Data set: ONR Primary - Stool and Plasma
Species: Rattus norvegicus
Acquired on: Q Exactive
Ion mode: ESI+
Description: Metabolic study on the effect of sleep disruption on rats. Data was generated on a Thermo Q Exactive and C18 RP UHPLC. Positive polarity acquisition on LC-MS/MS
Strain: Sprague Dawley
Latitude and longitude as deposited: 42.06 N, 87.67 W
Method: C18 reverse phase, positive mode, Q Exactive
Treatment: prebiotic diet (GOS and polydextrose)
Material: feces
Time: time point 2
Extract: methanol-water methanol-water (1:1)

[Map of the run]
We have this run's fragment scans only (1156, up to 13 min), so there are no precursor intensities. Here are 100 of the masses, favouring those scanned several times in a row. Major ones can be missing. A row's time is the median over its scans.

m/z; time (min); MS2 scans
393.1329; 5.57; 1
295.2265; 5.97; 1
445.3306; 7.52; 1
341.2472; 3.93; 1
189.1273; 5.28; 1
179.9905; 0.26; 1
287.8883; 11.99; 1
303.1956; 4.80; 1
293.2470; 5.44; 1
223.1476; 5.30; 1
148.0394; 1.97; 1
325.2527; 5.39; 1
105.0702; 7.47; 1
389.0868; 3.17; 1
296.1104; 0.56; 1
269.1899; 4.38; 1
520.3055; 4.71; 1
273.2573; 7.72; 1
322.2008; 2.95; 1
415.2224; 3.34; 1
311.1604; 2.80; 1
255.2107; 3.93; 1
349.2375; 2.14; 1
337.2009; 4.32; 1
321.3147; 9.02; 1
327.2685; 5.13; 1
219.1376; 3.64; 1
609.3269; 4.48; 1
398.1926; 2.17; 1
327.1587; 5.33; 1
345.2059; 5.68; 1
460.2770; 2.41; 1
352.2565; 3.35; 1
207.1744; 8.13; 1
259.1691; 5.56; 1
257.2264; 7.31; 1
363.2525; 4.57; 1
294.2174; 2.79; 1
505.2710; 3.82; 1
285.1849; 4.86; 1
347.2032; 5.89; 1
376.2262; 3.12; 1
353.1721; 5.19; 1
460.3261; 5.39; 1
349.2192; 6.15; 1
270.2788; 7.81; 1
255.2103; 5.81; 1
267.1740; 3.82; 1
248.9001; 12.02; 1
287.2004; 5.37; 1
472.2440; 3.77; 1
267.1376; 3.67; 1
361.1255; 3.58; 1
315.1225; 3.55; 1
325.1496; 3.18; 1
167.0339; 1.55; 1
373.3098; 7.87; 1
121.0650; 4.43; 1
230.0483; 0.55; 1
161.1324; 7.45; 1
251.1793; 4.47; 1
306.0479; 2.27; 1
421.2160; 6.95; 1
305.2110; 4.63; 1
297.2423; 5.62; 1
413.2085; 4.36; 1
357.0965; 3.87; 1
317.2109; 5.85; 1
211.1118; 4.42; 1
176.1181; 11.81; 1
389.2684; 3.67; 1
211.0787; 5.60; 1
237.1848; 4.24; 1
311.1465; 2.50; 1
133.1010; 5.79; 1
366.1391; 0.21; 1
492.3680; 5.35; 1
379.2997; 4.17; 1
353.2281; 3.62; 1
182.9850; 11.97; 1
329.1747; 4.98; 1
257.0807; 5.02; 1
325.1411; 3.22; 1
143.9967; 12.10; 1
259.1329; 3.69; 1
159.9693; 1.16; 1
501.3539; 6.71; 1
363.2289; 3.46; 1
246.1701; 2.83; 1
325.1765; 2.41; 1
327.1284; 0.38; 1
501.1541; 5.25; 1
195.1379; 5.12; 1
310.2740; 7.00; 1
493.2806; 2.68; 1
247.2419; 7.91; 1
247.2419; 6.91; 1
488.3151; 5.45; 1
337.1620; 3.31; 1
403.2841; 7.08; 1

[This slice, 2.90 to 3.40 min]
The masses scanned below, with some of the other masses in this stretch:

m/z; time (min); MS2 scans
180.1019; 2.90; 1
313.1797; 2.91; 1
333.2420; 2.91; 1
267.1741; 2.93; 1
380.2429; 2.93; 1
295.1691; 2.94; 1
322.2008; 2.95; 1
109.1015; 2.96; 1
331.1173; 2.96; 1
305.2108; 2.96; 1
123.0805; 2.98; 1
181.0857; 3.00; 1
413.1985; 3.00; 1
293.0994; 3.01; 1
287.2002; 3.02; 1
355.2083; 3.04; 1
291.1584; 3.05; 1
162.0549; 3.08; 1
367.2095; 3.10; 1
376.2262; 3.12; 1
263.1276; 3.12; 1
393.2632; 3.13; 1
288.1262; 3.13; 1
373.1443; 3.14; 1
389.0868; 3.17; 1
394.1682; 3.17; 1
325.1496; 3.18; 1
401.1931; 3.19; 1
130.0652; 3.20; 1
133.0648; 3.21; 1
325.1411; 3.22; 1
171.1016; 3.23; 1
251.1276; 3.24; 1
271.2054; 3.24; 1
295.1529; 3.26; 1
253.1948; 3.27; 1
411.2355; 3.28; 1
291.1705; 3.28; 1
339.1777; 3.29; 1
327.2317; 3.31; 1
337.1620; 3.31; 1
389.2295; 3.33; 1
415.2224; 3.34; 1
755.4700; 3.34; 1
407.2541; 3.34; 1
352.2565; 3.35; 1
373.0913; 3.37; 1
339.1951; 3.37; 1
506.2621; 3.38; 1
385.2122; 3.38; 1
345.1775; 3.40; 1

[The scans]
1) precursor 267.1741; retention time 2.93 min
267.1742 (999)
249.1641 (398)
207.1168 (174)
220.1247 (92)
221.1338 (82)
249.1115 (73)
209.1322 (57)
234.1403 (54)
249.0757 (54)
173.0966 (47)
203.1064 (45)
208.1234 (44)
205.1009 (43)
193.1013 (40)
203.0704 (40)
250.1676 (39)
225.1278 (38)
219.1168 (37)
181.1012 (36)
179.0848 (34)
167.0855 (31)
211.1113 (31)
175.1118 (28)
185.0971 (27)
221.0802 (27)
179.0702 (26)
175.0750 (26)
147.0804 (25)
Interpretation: The ion is C19H23O+. Confidence 0.99.
Peak assignments:
147.0804 C10H11O+
167.0855 C13H11+
173.0966 C12H13O+ loss of C7H10
175.1118 C12H15O+ loss of C7H8
181.1012 C14H13+ loss of C5H10O
185.0971 C13H13O+ loss of C6H10
193.1013 C15H13+ loss of C4H10O
205.1009 C16H13+
207.1168 C16H15+ loss of C3H8O
209.1322 C16H17+ loss of C3H6O
211.1113 C15H15O+ loss of C4H8
219.1168 C17H15+
220.1247 C17H16+•
221.1338 C17H17+ loss of C2H6O
225.1278 C16H17O+ loss of C3H6
234.1403 C18H18+•
249.1641 C19H21+ loss of H2O
267.1742 precursor

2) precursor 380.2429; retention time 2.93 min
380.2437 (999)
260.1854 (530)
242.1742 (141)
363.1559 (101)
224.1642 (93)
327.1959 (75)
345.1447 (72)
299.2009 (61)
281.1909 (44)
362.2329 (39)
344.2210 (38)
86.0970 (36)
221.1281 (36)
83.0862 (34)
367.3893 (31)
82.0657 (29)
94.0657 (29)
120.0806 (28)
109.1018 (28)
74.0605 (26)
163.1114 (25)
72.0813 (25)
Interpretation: Best ion formula, uncertain: C21H34NO5+. Confidence 0.81.
Peak assignments:
72.0813 C4H10N+
74.0605 C3H8NO+
82.0657 C5H8N+
83.0862 C6H11+
86.0970 C5H12N+
94.0657 C6H8N+
109.1018 C8H13+
120.0806 C8H10N+
163.1114 C11H15O+
224.1642 C13H22NO2+
260.1854 C13H26NO4+
281.1909 C20H25O+
299.2009 C20H27O2+
327.1959 C21H27O3+ loss of 2 H2O + NH3
362.2329 C21H32NO4+ loss of H2O
380.2437 precursor

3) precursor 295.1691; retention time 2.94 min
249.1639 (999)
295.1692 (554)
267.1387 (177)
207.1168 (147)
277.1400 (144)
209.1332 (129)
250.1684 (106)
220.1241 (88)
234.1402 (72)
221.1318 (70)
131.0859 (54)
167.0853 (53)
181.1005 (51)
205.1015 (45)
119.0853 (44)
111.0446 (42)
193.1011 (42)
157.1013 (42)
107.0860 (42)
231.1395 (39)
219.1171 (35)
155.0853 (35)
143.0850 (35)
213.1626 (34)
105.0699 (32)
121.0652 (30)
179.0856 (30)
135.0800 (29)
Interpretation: The ion is C20H23O2+. Confidence 1.00.
Peak assignments:
107.0860 C8H11+
111.0446 C6H7O2+
119.0853 C9H11+
131.0859 C10H11+
157.1013 C12H13+
167.0853 C13H11+
193.1011 C15H13+
205.1015 C16H13+ loss of C4H10O2
207.1168 C16H15+ loss of C4H8O2
209.1332 C16H17+ loss of C4H6O2
249.1639 C19H21+ loss of CH2O2
267.1387 C18H19O2+ loss of C2H4
295.1692 precursor

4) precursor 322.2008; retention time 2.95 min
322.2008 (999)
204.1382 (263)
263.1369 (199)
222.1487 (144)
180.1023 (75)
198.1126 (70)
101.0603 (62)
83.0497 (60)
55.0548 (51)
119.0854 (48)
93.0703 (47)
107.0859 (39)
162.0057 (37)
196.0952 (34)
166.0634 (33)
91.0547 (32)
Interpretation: The ion is C18H28NO4+. Confidence 0.98.
Peak assignments:
55.0548 C4H7+
83.0497 C5H7O+
91.0547 C7H7+
93.0703 C7H9+
101.0603 C5H9O2+
107.0859 C8H11+
119.0854 C9H11+
166.0634 C9H10O3+•
180.1023 C10H14NO2+
198.1126 C10H16NO3+
204.1382 C13H18NO+
222.1487 C13H20NO2+
322.2008 precursor

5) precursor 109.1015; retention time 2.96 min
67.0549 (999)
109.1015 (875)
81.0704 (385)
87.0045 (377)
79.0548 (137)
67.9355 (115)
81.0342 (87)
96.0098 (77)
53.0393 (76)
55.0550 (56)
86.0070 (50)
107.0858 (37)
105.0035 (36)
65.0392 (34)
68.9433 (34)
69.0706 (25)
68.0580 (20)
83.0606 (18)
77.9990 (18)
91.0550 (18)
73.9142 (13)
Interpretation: The ion is C8H13+. Confidence 1.00.
Peak assignments:
53.0393 C4H5+ loss of C4H8
55.0550 C4H7+ loss of C4H6
67.0549 C5H7+ loss of C3H6
79.0548 C6H7+ loss of C2H6
81.0704 C6H9+ loss of C2H4
109.1015 precursor

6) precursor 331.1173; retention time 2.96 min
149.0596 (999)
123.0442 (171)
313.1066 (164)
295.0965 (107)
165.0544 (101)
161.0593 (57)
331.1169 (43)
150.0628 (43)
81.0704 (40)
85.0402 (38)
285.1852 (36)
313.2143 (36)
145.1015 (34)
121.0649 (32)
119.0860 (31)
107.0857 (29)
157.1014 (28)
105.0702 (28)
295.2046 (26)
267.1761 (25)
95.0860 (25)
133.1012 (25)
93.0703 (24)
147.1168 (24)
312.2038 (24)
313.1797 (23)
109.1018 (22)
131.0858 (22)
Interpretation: Likely formula C18H18O6 ([M+H]+, ion C18H19O6+). Confidence 0.96. Likely class: Furanoid lignans.
Peak assignments:
123.0442 C7H7O2+
149.0596 C9H9O2+
161.0593 C10H9O2+
165.0544 C9H9O3+
295.0965 C18H15O4+ loss of 2 H2O
313.1066 C18H17O5+ loss of H2O
331.1169 precursor
Ranked candidates for C18H18O6 [M+H]+:
3,4-bis[(3,4-dihydroxyphenyl)methyl]oxolan-2-one, O=C1OCC(Cc2ccc(O)c(O)c2)C1Cc1ccc(O)c(O)c1 0.13
O=C1OCC(Cc2cc(O)cc(O)c2)C1Cc1cc(O)cc(O)c1 (in silico) 0.06
not listed 0.81

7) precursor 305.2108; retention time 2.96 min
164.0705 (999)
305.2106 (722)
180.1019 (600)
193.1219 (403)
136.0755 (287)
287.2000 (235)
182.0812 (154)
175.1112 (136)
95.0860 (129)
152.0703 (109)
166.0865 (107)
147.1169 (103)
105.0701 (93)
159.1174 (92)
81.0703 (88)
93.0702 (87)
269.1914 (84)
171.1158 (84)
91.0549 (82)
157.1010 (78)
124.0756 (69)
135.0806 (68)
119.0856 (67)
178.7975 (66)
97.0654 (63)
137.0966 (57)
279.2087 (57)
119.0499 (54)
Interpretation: The ion is C19H29O3+. Much of the strong signal is not assigned to this ion.

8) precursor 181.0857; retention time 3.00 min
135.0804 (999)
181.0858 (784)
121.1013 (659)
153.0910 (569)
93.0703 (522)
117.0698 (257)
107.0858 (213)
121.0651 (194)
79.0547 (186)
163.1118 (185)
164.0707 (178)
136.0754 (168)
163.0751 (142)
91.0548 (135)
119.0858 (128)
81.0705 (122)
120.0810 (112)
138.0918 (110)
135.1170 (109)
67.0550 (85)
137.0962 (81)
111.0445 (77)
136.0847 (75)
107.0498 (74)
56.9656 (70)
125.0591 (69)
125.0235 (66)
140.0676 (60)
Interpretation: Level 4: C10H12O3 | [M+H]+.
Peak assignments:
67.0550 C5H7+
79.0547 C6H7+
81.0705 C6H9+
91.0548 C7H7+ loss of C3H6O3
93.0703 C7H9+ loss of C3H4O3
107.0498 C7H7O+ loss of C3H6O2
107.0858 C8H11+ loss of C2H2O3
111.0445 C6H7O2+ loss of C4H6O
117.0698 C9H9+ loss of CH2O2 + H2O
119.0858 C9H11+ loss of CH2O3
121.0651 C8H9O+ loss of C2H4O2
125.0235 C6H5O3+ loss of C4H8
125.0591 C7H9O2+ loss of C3H4O
135.0804 C9H11O+ loss of CH2O2
137.0962 C9H13O+ loss of CO2
153.0910 C9H13O2+ loss of CO
163.0751 C10H11O2+ loss of H2O
181.0858 precursor

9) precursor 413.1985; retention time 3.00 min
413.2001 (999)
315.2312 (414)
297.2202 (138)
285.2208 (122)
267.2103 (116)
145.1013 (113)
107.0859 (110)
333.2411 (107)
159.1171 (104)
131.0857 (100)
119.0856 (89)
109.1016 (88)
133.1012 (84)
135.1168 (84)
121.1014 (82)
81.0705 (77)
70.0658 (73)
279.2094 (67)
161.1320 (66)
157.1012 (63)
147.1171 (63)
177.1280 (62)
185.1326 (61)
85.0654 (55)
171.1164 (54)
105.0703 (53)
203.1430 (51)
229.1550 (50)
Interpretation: Fragments with one fitting formula: 159.1171 C12H15+, 157.1012 C12H13+, 147.1171 C11H15+, 145.1013 C11H13+, 135.1168 C10H15+, 133.1012 C10H13+, 131.0857 C10H11+, 121.1014 C9H13+, 119.0856 C9H11+, 109.1016 C8H13+, 107.0859 C8H11+, 105.0703 C8H9+, 85.0654 C5H9O+, 81.0705 C6H9+. No formula scored well. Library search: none.

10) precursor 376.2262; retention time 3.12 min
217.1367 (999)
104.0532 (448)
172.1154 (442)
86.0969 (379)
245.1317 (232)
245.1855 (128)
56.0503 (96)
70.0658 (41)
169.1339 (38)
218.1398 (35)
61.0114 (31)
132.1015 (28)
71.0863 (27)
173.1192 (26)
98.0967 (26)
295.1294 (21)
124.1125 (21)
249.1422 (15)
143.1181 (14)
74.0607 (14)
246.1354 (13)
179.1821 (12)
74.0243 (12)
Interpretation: Likely formula C17H33N3O4S ([M+H]+, ion C17H34N3O4S+). Confidence 0.99. Likely class: Carboxylic acids and derivatives.
Peak assignments:
56.0503 C3H6N+
70.0658 C4H8N+
86.0969 C5H12N+
104.0532 C4H10NS+
172.1154 C9H18NS+
217.1367 C10H21N2OS+
245.1317 C11H21N2O2S+
245.1855 C12H25N2O3+

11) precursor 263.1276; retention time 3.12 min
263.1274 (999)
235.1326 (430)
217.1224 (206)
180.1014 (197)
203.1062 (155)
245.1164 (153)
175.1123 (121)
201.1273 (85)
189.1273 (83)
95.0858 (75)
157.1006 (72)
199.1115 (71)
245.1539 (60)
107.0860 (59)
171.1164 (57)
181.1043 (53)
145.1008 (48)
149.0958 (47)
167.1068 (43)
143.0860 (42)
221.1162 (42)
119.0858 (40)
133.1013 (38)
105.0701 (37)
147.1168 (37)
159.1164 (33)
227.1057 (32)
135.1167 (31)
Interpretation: Likely formula C15H18O4 ([M+H]+, ion C15H19O4+). Confidence 0.91.
Peak assignments:
95.0858 C7H11+
105.0701 C8H9+
107.0860 C8H11+
119.0858 C9H11+
133.1013 C10H13+
135.1167 C10H15+
143.0860 C11H11+
145.1008 C11H13+
147.1168 C11H15+
149.0958 C10H13O+
157.1006 C12H13+
159.1164 C12H15+
167.1068 C10H15O2+ loss of C5H4O2
171.1164 C13H15+ loss of C2H4O4
175.1123 C12H15O+ loss of C3H4O3
189.1273 C13H17O+ loss of C2H2O3
199.1115 C14H15O+ loss of CH2O2 + H2O
201.1273 C14H17O+ loss of CH2O3
203.1062 C13H15O2+ loss of C2H4O2
217.1224 C14H17O2+ loss of CH2O2
235.1326 C14H19O3+ loss of CO
263.1274 precursor
Ranked candidates for C15H18O4 [M+H]+:
CC1=C2CCC(C)C34OC(=O)CC3C4(C)C2OC1=O 0.10
CC1=C2C(=O)CC(C)C3CCC(=O)C3(C)C2OC1=O 0.03
not listed 0.87

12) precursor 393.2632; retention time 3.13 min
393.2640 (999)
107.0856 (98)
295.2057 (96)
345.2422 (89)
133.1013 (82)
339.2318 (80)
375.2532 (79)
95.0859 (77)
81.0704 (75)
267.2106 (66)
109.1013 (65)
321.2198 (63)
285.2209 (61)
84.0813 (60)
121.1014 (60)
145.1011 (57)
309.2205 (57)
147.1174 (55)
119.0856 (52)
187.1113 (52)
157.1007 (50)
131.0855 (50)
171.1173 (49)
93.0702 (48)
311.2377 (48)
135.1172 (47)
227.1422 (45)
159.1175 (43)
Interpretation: Mass differences fit H2O to 375.2532, 3 H2O to 339.2318. Fragments with one fitting formula: 171.1173 C13H15+, 159.1175 C12H15+, 147.1174 C11H15+, 145.1011 C11H13+, 135.1172 C10H15+, 133.1013 C10H13+, 131.0855 C10H11+, 121.1014 C9H13+, 119.0856 C9H11+, 109.1013 C8H13+, 107.0856 C8H11+, 95.0859 C7H11+, 93.0702 C7H9+, 84.0813 C5H10N+, 81.0704 C6H9+. No formula scored well. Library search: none.

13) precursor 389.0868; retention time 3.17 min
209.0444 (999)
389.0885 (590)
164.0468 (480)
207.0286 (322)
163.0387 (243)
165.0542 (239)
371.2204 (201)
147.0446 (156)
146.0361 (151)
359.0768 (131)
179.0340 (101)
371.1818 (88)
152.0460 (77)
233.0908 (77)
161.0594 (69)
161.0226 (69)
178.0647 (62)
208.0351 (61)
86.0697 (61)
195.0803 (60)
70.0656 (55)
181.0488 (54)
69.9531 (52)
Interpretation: Likely formula C19H16O9 ([M+H]+, ion C19H17O9+). Confidence 0.96. Likely class: Coumarinolignans.
Peak assignments:
146.0361 C9H6O2+•
147.0446 C9H7O2+
161.0226 C9H5O3+
161.0594 C10H9O2+
163.0387 C9H7O3+
164.0468 C9H8O3+•
165.0542 C9H9O3+
179.0340 C9H7O4+
195.0803 C14H11O+
207.0286 C10H7O5+
209.0444 C10H9O5+
359.0768 C18H15O8+ loss of CH2O
389.0885 precursor
Ranked candidates for C19H16O9 [M+H]+:
COc1cc2ccc(=O)oc2c2c1OC(CO)C(c1cc(O)c(O)c(O)c1)O2 (in silico) 0.09
COc1cc2ccc(=O)oc2c2c1OC(c1cc(O)c(O)c(O)c1)C(CO)O2 (in silico) 0.06
not listed 0.85

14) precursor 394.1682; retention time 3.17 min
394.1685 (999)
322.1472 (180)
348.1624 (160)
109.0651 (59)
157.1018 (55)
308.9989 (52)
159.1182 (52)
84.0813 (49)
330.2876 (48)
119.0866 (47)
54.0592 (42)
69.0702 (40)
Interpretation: Mass differences fit CH2O2 to 348.1624. Fragments with one fitting formula: 157.1018 C12H13+, 109.0651 C7H9O+, 84.0813 C5H10N+, 69.0702 C5H9+. No formula scored well. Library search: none.

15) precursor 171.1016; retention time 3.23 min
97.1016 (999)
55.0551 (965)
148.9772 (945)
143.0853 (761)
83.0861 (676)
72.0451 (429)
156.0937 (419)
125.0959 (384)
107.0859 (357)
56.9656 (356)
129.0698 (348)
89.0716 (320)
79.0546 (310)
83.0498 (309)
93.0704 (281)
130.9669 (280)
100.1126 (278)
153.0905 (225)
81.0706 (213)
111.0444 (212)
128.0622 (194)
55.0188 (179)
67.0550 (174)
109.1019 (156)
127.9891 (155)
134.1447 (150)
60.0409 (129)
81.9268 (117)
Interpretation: The ion is C9H15O3+. Confidence 1.00. Likely class: Lactones.
Peak assignments:
55.0188 C3H3O+
55.0551 C4H7+
67.0550 C5H7+
79.0546 C6H7+ loss of C3H8O3
81.0706 C6H9+ loss of C3H6O3
83.0498 C5H7O+ loss of C4H8O2
83.0861 C6H11+ loss of C3H4O3
93.0704 C7H9+ loss of C2H6O3
97.1016 C7H13+ loss of C2H2O3
107.0859 C8H11+ loss of CH2O2 + H2O
109.1019 C8H13+ loss of CH2O3
111.0444 C6H7O2+ loss of C3H8O
125.0959 C8H13O+ loss of CH2O2
153.0905 C9H13O2+ loss of H2O

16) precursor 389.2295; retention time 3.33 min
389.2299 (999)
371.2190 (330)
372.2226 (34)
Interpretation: Tentatively Arbaprostil, CCCCCC(C)(O)C=CC1C(O)CC(=O)C1CC=CCCCC(=O)O (C21H34O5, [M+Na]+). Confidence 0.65. Likely class: Fatty Acyls.
Peak assignments:
371.2190 C21H32NaO4+ loss of H2O
389.2299 precursor
Ranked candidates for C21H34O5 [M+Na]+:
Arbaprostil, CCCCCC(C)(O)C=CC1C(O)CC(=O)C1CC=CCCCC(=O)O 0.65
Prostaglandin E2 methyl ester, CCCCCC(O)C=CC1C(O)CC(=O)C1CC=CCCCC(=O)OC 0.04
CCCCCC(O)C=CC1C(CCCCCCC(=O)O)=C(C=O)CC1O 0.03
not listed 0.28

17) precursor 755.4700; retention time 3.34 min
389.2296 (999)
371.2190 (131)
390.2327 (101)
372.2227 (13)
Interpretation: Comes out with scan 16, and together they fit one molecule, C21H34O5, as [M+Na]+ there and [2M+Na]+ here. So this ion is probably C42H68NaO10+.
Peak assignments:
371.2190 C21H32NaO4+
389.2296 C21H34NaO5+

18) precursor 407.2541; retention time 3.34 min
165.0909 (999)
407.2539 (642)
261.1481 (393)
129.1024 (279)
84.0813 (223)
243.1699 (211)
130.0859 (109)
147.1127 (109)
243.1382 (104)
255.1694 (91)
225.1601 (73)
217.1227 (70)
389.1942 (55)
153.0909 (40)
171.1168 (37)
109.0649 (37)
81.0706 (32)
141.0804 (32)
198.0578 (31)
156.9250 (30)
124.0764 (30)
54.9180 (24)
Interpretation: Likely formula C22H34N2O5 ([M+H]+, ion C22H35N2O5+). Confidence 0.97.
Peak assignments:
84.0813 C5H10N+
129.1024 C6H13N2O+
130.0859 C6H12NO2+
147.1127 C6H15N2O2+
153.0909 C9H13O2+
165.0909 C10H13O2+
217.1227 C14H17O2+
225.1601 C12H21N2O2+
243.1382 C16H19O2+
243.1699 C12H23N2O3+
261.1481 C16H21O3+
407.2539 precursor
Ranked candidates for C22H34N2O5 [M+H]+:
Cc1c(C)c2c(c(C)c1O)CCC(C)(CCC(=O)NC(CCCCN)C(=O)O)O2 (in silico) 0.17
Cc1c(C)c2c(c(C)c1O)CCC(C)(CCC(=O)NCCCCC(N)C(=O)O)O2 (in silico) 0.05
not listed 0.78

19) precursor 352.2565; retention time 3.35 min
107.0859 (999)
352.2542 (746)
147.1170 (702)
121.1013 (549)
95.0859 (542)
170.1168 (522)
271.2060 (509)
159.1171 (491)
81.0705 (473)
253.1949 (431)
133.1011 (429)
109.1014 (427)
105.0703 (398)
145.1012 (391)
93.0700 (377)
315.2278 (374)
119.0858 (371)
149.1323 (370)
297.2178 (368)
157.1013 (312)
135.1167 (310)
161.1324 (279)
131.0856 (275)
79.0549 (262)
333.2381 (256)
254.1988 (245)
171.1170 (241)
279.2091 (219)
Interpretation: Fragments with one fitting formula: 149.1323 C11H17+, 147.1170 C11H15+, 145.1012 C11H13+, 135.1167 C10H15+, 133.1011 C10H13+, 131.0856 C10H11+, 121.1013 C9H13+, 119.0858 C9H11+, 109.1014 C8H13+, 107.0859 C8H11+, 105.0703 C8H9+, 95.0859 C7H11+, 93.0700 C7H9+, 81.0705 C6H9+, 79.0549 C6H7+. No formula scored well. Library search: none.

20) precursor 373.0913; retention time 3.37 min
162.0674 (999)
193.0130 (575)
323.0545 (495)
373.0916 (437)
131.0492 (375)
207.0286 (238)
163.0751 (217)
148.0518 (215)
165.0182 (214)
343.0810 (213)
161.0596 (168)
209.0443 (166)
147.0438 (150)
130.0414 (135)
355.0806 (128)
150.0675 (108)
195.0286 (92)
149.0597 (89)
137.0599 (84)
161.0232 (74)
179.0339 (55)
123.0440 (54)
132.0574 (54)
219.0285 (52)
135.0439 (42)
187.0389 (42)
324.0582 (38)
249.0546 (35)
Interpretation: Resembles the [M+H]+ spectrum of Cleomiscosin A (COc1cc(C2Oc3c(OC)cc4ccc(=O)oc4c3OC2CO)ccc1O, m/z 387.1074); the precursor differs by -CH2. So [M+H]+ of C19H16O8. Probably one CH2 fewer (demethylated form or lower homolog); the site is not known. The scaffold is a hypothesis.
Peak assignments:
123.0440 C7H7O2+
130.0414 C9H6O+•
131.0492 C9H7O+
135.0439 C8H7O2+
137.0599 C8H9O2+
147.0438 C9H7O2+
148.0518 C9H8O2+•
149.0597 C9H9O2+
150.0675 C9H10O2+•
161.0232 C9H5O3+
161.0596 C10H9O2+
162.0674 C10H10O2+•
163.0751 C10H11O2+
165.0182 C8H5O4+
179.0339 C9H7O4+
193.0130 C9H5O5+
195.0286 C9H7O5+
207.0286 C10H7O5+
209.0443 C10H9O5+
249.0546 C16H9O3+
323.0545 C18H11O6+
343.0810 C18H15O7+ loss of CH2O
355.0806 C19H15O7+ loss of H2O
373.0916 precursor

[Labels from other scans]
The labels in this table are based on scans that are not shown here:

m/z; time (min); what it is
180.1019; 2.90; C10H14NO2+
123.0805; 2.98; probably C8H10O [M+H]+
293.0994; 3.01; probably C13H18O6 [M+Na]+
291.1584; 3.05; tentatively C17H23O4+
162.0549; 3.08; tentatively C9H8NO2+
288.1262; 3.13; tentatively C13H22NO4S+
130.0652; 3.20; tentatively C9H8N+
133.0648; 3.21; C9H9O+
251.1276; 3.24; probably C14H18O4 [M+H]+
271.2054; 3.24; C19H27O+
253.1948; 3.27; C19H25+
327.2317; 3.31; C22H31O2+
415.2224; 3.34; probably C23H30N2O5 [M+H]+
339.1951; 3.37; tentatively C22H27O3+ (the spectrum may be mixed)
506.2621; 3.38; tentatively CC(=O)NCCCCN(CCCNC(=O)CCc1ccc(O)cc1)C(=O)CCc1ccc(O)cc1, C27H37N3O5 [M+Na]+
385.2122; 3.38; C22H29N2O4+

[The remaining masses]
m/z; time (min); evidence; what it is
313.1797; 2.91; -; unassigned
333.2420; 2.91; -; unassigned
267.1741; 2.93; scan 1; C19H23O+
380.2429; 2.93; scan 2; tentatively C21H34NO5+
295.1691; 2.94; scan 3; C20H23O2+
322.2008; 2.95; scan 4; C18H28NO4+
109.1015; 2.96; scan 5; C8H13+
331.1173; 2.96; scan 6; probably C18H18O6 [M+H]+
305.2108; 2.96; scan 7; probably C19H29O3+ (the spectrum may be mixed)
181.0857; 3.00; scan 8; probably C10H12O3 [M+H]+
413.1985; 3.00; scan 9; unassigned
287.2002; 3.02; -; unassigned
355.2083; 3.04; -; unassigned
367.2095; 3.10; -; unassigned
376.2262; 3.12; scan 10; probably C17H33N3O4S [M+H]+
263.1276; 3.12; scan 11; probably C15H18O4 [M+H]+
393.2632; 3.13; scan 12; unassigned
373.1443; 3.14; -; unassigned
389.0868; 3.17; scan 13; probably C19H16O9 [M+H]+
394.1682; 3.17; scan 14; unassigned
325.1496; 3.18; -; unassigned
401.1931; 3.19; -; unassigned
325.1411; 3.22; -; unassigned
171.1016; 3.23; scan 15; C9H15O3+
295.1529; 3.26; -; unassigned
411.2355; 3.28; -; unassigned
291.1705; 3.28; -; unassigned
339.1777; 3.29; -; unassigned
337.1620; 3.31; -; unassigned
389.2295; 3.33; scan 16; tentatively Arbaprostil, C21H34O5 [M+Na]+
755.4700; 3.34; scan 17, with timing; probably [2M+Na]+ of the molecule that gives 389.2295 (tentatively Arbaprostil)
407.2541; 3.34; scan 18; probably C22H34N2O5 [M+H]+
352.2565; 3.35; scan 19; unassigned
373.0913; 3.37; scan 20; probably C19H16O8 [M+H]+
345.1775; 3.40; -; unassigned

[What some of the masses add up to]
- At 3.33 min, 2 masses probably come from one molecule, tentatively Arbaprostil (C21H34O5): 389.2295 [M+Na]+ and 755.4700 [2M+Na]+.